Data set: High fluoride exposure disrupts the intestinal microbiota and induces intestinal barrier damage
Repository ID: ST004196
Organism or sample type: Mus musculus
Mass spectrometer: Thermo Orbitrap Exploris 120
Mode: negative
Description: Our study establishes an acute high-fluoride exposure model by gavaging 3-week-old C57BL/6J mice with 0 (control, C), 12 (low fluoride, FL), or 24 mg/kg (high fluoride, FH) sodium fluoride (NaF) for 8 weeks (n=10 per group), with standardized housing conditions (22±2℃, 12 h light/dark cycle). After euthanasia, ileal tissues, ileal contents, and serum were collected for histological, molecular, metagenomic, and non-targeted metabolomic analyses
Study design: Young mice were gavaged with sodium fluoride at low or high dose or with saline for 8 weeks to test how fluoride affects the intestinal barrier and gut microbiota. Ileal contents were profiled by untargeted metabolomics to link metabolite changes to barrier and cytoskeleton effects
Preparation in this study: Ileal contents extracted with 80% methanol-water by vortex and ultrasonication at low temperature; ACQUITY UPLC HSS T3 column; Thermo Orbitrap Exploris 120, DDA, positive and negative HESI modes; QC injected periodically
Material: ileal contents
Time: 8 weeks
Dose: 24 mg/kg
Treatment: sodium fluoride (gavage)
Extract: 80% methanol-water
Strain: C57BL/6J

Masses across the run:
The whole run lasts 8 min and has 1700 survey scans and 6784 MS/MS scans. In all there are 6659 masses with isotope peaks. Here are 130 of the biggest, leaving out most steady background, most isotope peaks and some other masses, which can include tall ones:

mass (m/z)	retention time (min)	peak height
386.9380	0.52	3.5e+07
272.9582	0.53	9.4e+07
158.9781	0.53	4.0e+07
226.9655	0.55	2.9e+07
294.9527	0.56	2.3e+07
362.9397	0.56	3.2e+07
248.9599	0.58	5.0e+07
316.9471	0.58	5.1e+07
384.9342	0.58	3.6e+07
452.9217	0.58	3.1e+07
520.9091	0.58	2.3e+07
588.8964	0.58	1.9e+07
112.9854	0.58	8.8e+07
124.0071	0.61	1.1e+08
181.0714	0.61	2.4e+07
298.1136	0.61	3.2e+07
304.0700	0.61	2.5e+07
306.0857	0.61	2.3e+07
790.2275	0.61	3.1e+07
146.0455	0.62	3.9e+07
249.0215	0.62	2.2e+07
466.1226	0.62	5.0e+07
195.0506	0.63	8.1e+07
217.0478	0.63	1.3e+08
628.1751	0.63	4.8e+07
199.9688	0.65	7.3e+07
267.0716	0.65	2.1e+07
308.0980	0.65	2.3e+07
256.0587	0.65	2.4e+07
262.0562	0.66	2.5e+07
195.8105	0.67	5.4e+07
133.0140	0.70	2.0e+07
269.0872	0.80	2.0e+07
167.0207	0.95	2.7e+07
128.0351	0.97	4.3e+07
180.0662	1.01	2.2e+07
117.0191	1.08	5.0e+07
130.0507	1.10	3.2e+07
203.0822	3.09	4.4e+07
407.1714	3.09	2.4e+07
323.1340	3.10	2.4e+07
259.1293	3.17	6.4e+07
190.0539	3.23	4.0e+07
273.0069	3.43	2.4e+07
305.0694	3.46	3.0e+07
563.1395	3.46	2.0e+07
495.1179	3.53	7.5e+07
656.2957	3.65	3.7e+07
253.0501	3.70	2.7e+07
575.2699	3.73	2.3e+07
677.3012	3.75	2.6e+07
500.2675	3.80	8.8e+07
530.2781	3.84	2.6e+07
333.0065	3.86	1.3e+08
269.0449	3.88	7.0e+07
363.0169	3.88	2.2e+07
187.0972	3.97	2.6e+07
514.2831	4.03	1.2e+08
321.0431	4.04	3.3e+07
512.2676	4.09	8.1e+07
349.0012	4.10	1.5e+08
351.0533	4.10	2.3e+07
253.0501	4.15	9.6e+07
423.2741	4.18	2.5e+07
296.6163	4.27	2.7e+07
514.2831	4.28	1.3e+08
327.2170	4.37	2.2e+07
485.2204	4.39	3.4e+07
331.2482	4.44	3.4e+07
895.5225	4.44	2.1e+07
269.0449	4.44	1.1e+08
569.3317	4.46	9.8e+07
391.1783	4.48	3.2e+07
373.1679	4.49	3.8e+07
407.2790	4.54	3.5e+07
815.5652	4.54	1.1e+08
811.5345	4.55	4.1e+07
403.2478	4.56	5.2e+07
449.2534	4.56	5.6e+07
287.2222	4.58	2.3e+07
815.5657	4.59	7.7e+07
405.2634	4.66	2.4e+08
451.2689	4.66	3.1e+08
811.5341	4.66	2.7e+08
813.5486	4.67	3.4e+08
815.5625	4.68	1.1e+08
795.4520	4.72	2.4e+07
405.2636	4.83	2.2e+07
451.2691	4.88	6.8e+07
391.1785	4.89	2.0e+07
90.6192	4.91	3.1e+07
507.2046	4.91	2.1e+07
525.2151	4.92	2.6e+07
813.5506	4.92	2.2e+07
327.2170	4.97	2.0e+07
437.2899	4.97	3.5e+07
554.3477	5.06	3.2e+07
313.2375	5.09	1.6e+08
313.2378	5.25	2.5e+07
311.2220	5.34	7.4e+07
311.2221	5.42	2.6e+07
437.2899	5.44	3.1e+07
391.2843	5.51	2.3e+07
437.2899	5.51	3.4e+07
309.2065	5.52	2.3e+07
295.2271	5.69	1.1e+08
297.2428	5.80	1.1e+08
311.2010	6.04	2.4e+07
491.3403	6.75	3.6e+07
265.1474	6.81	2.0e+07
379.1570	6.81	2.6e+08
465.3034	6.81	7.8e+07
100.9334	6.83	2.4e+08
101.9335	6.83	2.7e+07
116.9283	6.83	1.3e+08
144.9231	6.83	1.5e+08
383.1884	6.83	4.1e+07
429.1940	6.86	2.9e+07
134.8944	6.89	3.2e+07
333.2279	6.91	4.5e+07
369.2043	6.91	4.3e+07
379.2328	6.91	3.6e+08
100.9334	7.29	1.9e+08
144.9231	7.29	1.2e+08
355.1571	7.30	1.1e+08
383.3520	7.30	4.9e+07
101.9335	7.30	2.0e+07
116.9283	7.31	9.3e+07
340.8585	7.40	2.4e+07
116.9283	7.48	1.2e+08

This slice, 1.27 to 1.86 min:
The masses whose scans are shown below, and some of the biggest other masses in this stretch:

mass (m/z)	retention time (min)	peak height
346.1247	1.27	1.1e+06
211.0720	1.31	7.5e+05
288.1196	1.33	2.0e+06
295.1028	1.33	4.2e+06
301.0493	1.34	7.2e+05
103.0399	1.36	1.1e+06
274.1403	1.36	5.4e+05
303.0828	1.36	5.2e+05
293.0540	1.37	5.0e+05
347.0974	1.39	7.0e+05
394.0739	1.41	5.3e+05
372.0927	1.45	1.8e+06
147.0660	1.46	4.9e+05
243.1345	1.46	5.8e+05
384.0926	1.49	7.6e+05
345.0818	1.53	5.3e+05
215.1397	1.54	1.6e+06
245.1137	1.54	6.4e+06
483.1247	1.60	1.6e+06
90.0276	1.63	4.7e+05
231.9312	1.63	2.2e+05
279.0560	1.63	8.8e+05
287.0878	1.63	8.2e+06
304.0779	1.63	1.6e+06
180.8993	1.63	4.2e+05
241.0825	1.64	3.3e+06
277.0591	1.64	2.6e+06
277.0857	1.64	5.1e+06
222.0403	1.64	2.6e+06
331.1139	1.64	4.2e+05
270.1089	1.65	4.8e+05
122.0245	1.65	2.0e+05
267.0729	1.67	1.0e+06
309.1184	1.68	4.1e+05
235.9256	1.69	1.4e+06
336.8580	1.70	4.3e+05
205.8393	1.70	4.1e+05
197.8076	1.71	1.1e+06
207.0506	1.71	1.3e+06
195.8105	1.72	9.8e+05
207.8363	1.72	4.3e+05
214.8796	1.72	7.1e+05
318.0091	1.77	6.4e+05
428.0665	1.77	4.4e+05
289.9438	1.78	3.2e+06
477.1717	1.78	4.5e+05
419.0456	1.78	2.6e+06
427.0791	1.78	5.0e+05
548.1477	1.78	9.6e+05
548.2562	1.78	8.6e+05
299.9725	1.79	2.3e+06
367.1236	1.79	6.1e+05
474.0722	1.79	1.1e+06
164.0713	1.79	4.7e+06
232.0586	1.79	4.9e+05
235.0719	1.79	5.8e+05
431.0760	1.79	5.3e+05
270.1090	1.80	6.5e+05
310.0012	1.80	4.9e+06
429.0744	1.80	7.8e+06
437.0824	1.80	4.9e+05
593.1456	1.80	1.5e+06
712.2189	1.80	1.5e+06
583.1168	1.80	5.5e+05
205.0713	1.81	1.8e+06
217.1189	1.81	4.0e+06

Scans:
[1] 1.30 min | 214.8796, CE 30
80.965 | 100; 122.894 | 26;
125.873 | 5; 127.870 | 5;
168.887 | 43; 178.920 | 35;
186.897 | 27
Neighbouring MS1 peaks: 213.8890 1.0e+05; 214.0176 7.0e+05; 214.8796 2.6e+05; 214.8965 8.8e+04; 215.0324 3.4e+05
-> Reads as inorganic or metal-containing ion. (p = 0.80) The spectrum may be mixed.

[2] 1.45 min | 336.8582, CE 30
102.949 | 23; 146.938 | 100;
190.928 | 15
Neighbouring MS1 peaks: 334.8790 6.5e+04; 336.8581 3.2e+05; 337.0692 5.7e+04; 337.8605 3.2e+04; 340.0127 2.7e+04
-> Reads as inorganic or metal-containing ion. (p = 0.80)

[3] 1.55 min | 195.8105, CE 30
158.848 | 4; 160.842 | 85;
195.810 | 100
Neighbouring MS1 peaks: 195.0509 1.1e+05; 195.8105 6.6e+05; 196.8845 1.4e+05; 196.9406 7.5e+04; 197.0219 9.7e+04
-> Reads as inorganic or metal-containing ion. (p = 0.80)

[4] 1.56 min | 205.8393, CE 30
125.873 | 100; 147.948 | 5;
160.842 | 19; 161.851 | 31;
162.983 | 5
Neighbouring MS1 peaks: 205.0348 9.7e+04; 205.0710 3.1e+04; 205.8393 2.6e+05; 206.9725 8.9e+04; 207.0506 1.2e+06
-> Reads as inorganic or metal-containing ion. (p = 0.80)

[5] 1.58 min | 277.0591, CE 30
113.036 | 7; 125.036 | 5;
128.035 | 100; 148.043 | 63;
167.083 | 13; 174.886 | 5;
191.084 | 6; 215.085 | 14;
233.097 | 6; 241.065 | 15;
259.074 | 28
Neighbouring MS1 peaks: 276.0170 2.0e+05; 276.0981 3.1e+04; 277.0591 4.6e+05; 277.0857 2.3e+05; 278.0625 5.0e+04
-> Likely Thymidine, Cc1cn(C2CC(O)C(CO)O2)c(=O)[nH]c1=O (C10H14N2O5, [M+Cl]-). Some main peaks are unassigned, so the spectrum may be mixed.

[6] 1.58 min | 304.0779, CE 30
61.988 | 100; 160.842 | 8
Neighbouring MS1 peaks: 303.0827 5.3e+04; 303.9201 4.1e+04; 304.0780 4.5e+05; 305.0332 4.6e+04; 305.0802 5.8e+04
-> Elutes with scan 5, and the two masses fit one molecule, C10H14N2O5, as [M+Cl]- there and [M+NO3]- here. Going by this scan only: Tentative formulas, best first: C10H14N3O8- 0.66. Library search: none.

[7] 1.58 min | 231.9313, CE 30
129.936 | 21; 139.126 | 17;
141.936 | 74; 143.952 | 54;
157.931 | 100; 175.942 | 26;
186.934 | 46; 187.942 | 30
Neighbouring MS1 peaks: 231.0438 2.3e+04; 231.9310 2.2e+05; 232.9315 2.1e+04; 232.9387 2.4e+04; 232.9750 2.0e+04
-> Reads as inorganic or metal-containing ion. (p = 0.80)

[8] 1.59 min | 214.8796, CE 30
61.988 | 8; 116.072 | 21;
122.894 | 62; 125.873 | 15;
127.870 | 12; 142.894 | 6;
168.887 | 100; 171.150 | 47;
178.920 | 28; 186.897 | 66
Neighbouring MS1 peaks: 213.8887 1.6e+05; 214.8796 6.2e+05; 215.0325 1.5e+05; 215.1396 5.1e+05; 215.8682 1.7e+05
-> Reads as inorganic or metal-containing ion. (p = 0.80) The spectrum may be mixed.

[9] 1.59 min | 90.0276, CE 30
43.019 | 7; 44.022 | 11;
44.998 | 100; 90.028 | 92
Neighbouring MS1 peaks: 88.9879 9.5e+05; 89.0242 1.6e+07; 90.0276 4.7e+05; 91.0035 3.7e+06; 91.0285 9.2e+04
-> Ion formula C3H5O3-; adduct and structure open. The selected precursor is its M+1 isotope peak. (p = 0.98)

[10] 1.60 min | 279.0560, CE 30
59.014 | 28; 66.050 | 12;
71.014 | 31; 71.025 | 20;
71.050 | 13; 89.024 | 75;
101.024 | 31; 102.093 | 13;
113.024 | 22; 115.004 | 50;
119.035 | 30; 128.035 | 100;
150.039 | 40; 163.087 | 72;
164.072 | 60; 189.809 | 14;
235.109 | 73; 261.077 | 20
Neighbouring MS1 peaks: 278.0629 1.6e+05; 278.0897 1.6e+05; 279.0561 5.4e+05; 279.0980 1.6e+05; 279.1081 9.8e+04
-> Likely Thymidine, Cc1cn(C2CC(O)C(CO)O2)c(=O)[nH]c1=O (C10H14N2O5, [M+Cl]-). The selected precursor is its M+2 isotope peak. (p = 0.81)

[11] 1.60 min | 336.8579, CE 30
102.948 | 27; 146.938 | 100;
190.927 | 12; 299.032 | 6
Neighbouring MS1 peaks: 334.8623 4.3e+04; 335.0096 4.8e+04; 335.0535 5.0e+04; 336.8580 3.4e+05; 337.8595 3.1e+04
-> Reads as inorganic or metal-containing ion. (p = 0.80)

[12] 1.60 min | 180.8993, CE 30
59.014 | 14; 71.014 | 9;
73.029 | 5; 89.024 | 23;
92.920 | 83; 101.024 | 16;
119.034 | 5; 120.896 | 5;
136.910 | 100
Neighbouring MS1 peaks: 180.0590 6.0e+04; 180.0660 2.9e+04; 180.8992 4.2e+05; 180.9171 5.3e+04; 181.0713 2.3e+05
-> Reads as inorganic or metal-containing ion. (p = 0.80)

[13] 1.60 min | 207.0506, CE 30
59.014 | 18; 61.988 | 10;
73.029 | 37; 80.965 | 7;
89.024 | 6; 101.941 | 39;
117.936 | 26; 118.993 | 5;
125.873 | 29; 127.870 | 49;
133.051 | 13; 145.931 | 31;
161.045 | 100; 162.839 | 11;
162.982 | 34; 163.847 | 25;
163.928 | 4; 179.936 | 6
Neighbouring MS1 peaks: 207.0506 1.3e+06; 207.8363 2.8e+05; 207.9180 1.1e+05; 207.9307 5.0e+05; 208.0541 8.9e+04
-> Ion formula C7H11O7-; adduct and structure open. Some main peaks are unassigned, so the spectrum may be mixed.

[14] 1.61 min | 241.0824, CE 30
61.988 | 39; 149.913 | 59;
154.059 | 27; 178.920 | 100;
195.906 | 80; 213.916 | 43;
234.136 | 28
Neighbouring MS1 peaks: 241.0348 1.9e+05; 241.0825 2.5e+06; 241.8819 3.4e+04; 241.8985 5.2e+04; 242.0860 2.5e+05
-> Comes out with scan 5, and together they fit one molecule, C10H14N2O5, as [M+Cl]- there and [M-H]- here. So this ion is probably C10H13N2O5-.

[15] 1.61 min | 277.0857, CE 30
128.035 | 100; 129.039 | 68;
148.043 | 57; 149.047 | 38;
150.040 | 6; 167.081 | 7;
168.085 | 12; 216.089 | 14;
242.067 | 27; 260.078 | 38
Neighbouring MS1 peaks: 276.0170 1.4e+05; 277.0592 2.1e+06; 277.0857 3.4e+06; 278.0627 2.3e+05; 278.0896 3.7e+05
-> [M-H]- of C10H18N2O5S; best candidate, uncertain: gamma-Glutamylmethionine, CSCCC(NC(=O)CCC(N)C(=O)O)C(=O)O.

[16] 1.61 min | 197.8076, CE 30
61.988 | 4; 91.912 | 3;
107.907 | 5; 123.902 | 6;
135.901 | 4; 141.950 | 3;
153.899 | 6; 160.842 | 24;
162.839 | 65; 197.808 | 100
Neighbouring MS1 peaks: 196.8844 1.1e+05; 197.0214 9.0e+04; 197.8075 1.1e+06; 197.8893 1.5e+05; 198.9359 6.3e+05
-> Reads as inorganic or metal-containing ion. A better scan would help confirm this. (p = 0.78)

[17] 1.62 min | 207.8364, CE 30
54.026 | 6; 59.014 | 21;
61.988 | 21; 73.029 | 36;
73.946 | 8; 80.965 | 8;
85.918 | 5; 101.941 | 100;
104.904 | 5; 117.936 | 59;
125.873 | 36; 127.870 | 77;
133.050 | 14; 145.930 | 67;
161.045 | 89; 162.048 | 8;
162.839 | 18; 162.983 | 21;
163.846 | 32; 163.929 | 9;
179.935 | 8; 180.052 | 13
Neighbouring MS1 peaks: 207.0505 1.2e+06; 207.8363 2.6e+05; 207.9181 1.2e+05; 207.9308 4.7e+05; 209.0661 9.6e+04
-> Reads as inorganic or metal-containing ion. (p = 0.80) The spectrum may be mixed.

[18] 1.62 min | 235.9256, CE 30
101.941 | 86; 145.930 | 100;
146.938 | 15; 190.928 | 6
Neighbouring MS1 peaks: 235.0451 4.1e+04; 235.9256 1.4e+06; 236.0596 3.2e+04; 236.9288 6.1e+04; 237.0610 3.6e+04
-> Reads as inorganic or metal-containing ion. (p = 0.80)

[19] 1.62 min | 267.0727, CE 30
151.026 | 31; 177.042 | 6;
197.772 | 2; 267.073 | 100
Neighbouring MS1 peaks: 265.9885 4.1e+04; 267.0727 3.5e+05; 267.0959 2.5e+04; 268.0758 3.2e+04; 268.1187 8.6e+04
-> Likely formula C10H12N4O5 ([M-H]-, ion C10H11N4O5-). (p = 0.85).
Candidates for C10H12N4O5 [M-H]-, with the chance of each: Oxetanocin X, OCC1OC(n2cnc3c(O)nc(O)nc32)C1CO (26%); O=c1[nH]c(=O)c2ncn(C3CC(O)C(CO)O3)c2[nH]1 (11%); formycin b, O=c1nc[nH]c2c(C3OC(CO)C(O)C3O)[nH]nc12 (6%); not listed (57%)
Assigned peaks: m/z 267.073 precursor; m/z 177.042 C7H5N4O2- (loss of C3H6O3); m/z 151.026 C5H3N4O2-

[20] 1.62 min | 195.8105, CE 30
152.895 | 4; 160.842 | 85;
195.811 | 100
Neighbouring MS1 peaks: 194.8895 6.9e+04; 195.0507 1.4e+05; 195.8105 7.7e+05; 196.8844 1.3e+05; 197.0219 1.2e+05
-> Reads as inorganic or metal-containing ion. A better scan would help confirm this. (p = 0.74)

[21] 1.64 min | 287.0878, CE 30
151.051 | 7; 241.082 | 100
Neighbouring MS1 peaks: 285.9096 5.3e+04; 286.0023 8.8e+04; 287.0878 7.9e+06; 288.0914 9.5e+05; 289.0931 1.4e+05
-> Elutes with scan 5, and together they fit one molecule, C10H14N2O5, as [M+Cl]- there and [M+HCOO]- here. The ion is then C11H15N2O7-.
Assigned peaks: m/z 241.082 C10H13N2O5- (loss of CH2O2); m/z 151.051 C7H7N2O2-

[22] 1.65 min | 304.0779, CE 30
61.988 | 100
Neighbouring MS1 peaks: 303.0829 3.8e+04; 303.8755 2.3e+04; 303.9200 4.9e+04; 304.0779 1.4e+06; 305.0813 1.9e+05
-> Elutes with scan 5, and together they fit one molecule, C10H14N2O5, as [M+Cl]- there and [M+NO3]- here. So this ion is probably C10H14N3O8-.

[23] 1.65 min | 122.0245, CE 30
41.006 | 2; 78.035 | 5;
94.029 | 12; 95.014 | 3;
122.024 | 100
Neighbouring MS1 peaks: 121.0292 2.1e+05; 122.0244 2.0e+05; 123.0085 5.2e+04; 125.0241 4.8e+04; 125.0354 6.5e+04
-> Likely formula C6H5NO2 ([M-H]-, ion C6H4NO2-). (p = 0.99).
Candidates for C6H5NO2 [M-H]-, with the chance of each: O=C1C=CC(=NO)C=C1 (19%); 2-hydroxy-4-iminocyclohexa-2,5-dien-1-one, N=C1C=CC(=O)C(O)=C1 (9%); nicotinic acid, O=C(O)c1cccnc1 (6%); 5-iminocyclohex-2-ene-1,4-dione, N=C1CC(=O)C=CC1=O (3%); not listed (63%)
Assigned peaks: m/z 122.024 precursor; m/z 95.014 C5H3O2- (loss of HCN); m/z 94.029 C5H4NO- (loss of CO); m/z 78.035 C5H4N- (loss of CO2)

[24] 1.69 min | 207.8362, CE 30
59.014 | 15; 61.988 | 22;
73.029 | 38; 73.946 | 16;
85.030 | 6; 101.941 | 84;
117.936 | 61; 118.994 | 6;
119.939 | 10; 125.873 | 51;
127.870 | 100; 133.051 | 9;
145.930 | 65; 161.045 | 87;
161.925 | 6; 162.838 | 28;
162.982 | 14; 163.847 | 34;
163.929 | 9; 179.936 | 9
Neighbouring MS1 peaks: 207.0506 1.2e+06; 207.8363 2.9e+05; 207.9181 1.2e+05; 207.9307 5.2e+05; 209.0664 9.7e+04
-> Reads as inorganic or metal-containing ion. (p = 0.80) The spectrum may be mixed.

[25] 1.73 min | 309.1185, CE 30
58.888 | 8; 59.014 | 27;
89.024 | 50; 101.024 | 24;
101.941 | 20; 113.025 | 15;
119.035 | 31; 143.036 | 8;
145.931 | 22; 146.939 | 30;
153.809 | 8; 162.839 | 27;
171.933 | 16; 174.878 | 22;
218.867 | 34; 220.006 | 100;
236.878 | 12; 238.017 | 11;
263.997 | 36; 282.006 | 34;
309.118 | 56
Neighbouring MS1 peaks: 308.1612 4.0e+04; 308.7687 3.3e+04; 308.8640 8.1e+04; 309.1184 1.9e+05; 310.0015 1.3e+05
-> Tentative composition C12H21O9-. Some main peaks are unassigned, so the spectrum may be mixed.

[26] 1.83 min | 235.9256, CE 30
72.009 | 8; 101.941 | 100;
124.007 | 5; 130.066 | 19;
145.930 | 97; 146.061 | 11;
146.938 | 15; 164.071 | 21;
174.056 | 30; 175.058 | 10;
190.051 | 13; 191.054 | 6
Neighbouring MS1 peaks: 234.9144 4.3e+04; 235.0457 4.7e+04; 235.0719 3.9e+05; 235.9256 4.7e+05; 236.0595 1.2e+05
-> Reads as metal adduct ion. (p = 0.50)

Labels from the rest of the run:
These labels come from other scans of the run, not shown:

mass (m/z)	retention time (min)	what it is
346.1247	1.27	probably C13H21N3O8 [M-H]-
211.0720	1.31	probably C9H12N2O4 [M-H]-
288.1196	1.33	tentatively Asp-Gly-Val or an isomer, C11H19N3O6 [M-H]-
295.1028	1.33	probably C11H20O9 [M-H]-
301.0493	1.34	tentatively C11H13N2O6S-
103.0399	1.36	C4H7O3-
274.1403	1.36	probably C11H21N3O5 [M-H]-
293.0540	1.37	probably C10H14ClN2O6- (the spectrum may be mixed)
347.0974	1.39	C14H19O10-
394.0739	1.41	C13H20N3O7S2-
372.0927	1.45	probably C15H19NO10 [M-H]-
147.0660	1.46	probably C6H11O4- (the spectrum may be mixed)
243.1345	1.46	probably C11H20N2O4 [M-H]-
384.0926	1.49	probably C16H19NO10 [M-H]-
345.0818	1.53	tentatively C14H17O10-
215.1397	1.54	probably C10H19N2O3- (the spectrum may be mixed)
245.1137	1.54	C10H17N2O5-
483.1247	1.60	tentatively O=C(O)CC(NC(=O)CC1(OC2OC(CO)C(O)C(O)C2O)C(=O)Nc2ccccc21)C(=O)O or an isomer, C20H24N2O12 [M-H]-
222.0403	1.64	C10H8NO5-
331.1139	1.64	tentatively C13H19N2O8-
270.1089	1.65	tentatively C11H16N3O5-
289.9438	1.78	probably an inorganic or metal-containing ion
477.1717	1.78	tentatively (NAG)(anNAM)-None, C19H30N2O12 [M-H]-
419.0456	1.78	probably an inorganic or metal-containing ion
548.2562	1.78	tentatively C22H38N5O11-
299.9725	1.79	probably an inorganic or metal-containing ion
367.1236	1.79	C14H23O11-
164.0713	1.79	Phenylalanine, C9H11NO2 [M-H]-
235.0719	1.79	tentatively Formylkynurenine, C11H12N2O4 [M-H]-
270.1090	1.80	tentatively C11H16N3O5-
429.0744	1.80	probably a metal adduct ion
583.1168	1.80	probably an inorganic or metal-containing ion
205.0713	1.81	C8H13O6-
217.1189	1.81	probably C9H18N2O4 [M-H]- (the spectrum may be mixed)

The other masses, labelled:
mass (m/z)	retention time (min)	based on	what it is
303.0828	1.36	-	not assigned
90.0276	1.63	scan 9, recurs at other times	perhaps an isotope peak of C3H5O3- (perhaps background, or a peak's tail)
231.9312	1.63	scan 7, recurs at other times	probably an inorganic or metal-containing ion (perhaps background, or a peak's tail)
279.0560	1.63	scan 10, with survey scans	probably an isotope peak of 277.0591
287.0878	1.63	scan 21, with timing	probably [M+HCOO]- of the molecule that gives 277.0591 (likely Thymidine)
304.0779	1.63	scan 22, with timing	probably [M+NO3]- of the molecule that gives 277.0591 (likely Thymidine)
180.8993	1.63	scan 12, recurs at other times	probably an inorganic or metal-containing ion (perhaps background, or a peak's tail)
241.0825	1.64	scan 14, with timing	probably [M-H]- of the molecule that gives 277.0591 (likely Thymidine)
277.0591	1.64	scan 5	likely Thymidine, C10H14N2O5 [M+Cl]- (the spectrum may be mixed)
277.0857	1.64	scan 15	tentatively gamma-Glutamylmethionine, C10H18N2O5S [M-H]-
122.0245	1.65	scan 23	probably C6H5NO2 [M-H]-
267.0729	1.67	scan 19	probably C10H12N4O5 [M-H]-
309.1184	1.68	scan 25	tentatively C12H21O9- (the spectrum may be mixed)
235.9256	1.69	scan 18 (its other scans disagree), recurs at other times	probably an inorganic or metal-containing ion (perhaps background, or a peak's tail)
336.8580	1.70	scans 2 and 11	probably an inorganic or metal-containing ion
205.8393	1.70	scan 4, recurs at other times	probably an inorganic or metal-containing ion (perhaps background, or a peak's tail)
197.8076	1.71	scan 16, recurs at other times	probably an inorganic or metal-containing ion (perhaps background, or a peak's tail)
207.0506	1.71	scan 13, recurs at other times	probably C7H11O7- (the spectrum may be mixed) (perhaps background, or a peak's tail)
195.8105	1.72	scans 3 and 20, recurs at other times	probably an inorganic or metal-containing ion (perhaps background, or a peak's tail)
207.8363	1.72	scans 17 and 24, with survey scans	probably an isotope peak of 205.8393
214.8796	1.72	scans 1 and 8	probably an inorganic or metal-containing ion
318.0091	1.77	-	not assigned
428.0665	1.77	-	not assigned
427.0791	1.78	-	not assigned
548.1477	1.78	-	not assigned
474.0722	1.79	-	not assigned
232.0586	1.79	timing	probably [M-H+HCOONa]- of the molecule that gives 164.0713 (Phenylalanine)
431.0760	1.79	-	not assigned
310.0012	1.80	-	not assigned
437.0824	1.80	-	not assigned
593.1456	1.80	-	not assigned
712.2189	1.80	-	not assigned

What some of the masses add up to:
- At 1.64 min, 4 masses probably come from one molecule, likely Thymidine (C10H14N2O5): 277.0591 [M+Cl]-, 241.0825 [M-H]-, 287.0878 [M+HCOO]- and 304.0779 [M+NO3]-.
- At 1.79 min, 2 masses probably come from one molecule, Phenylalanine (C9H11NO2): 164.0713 [M-H]- and 232.0586 [M-H+HCOONa]-.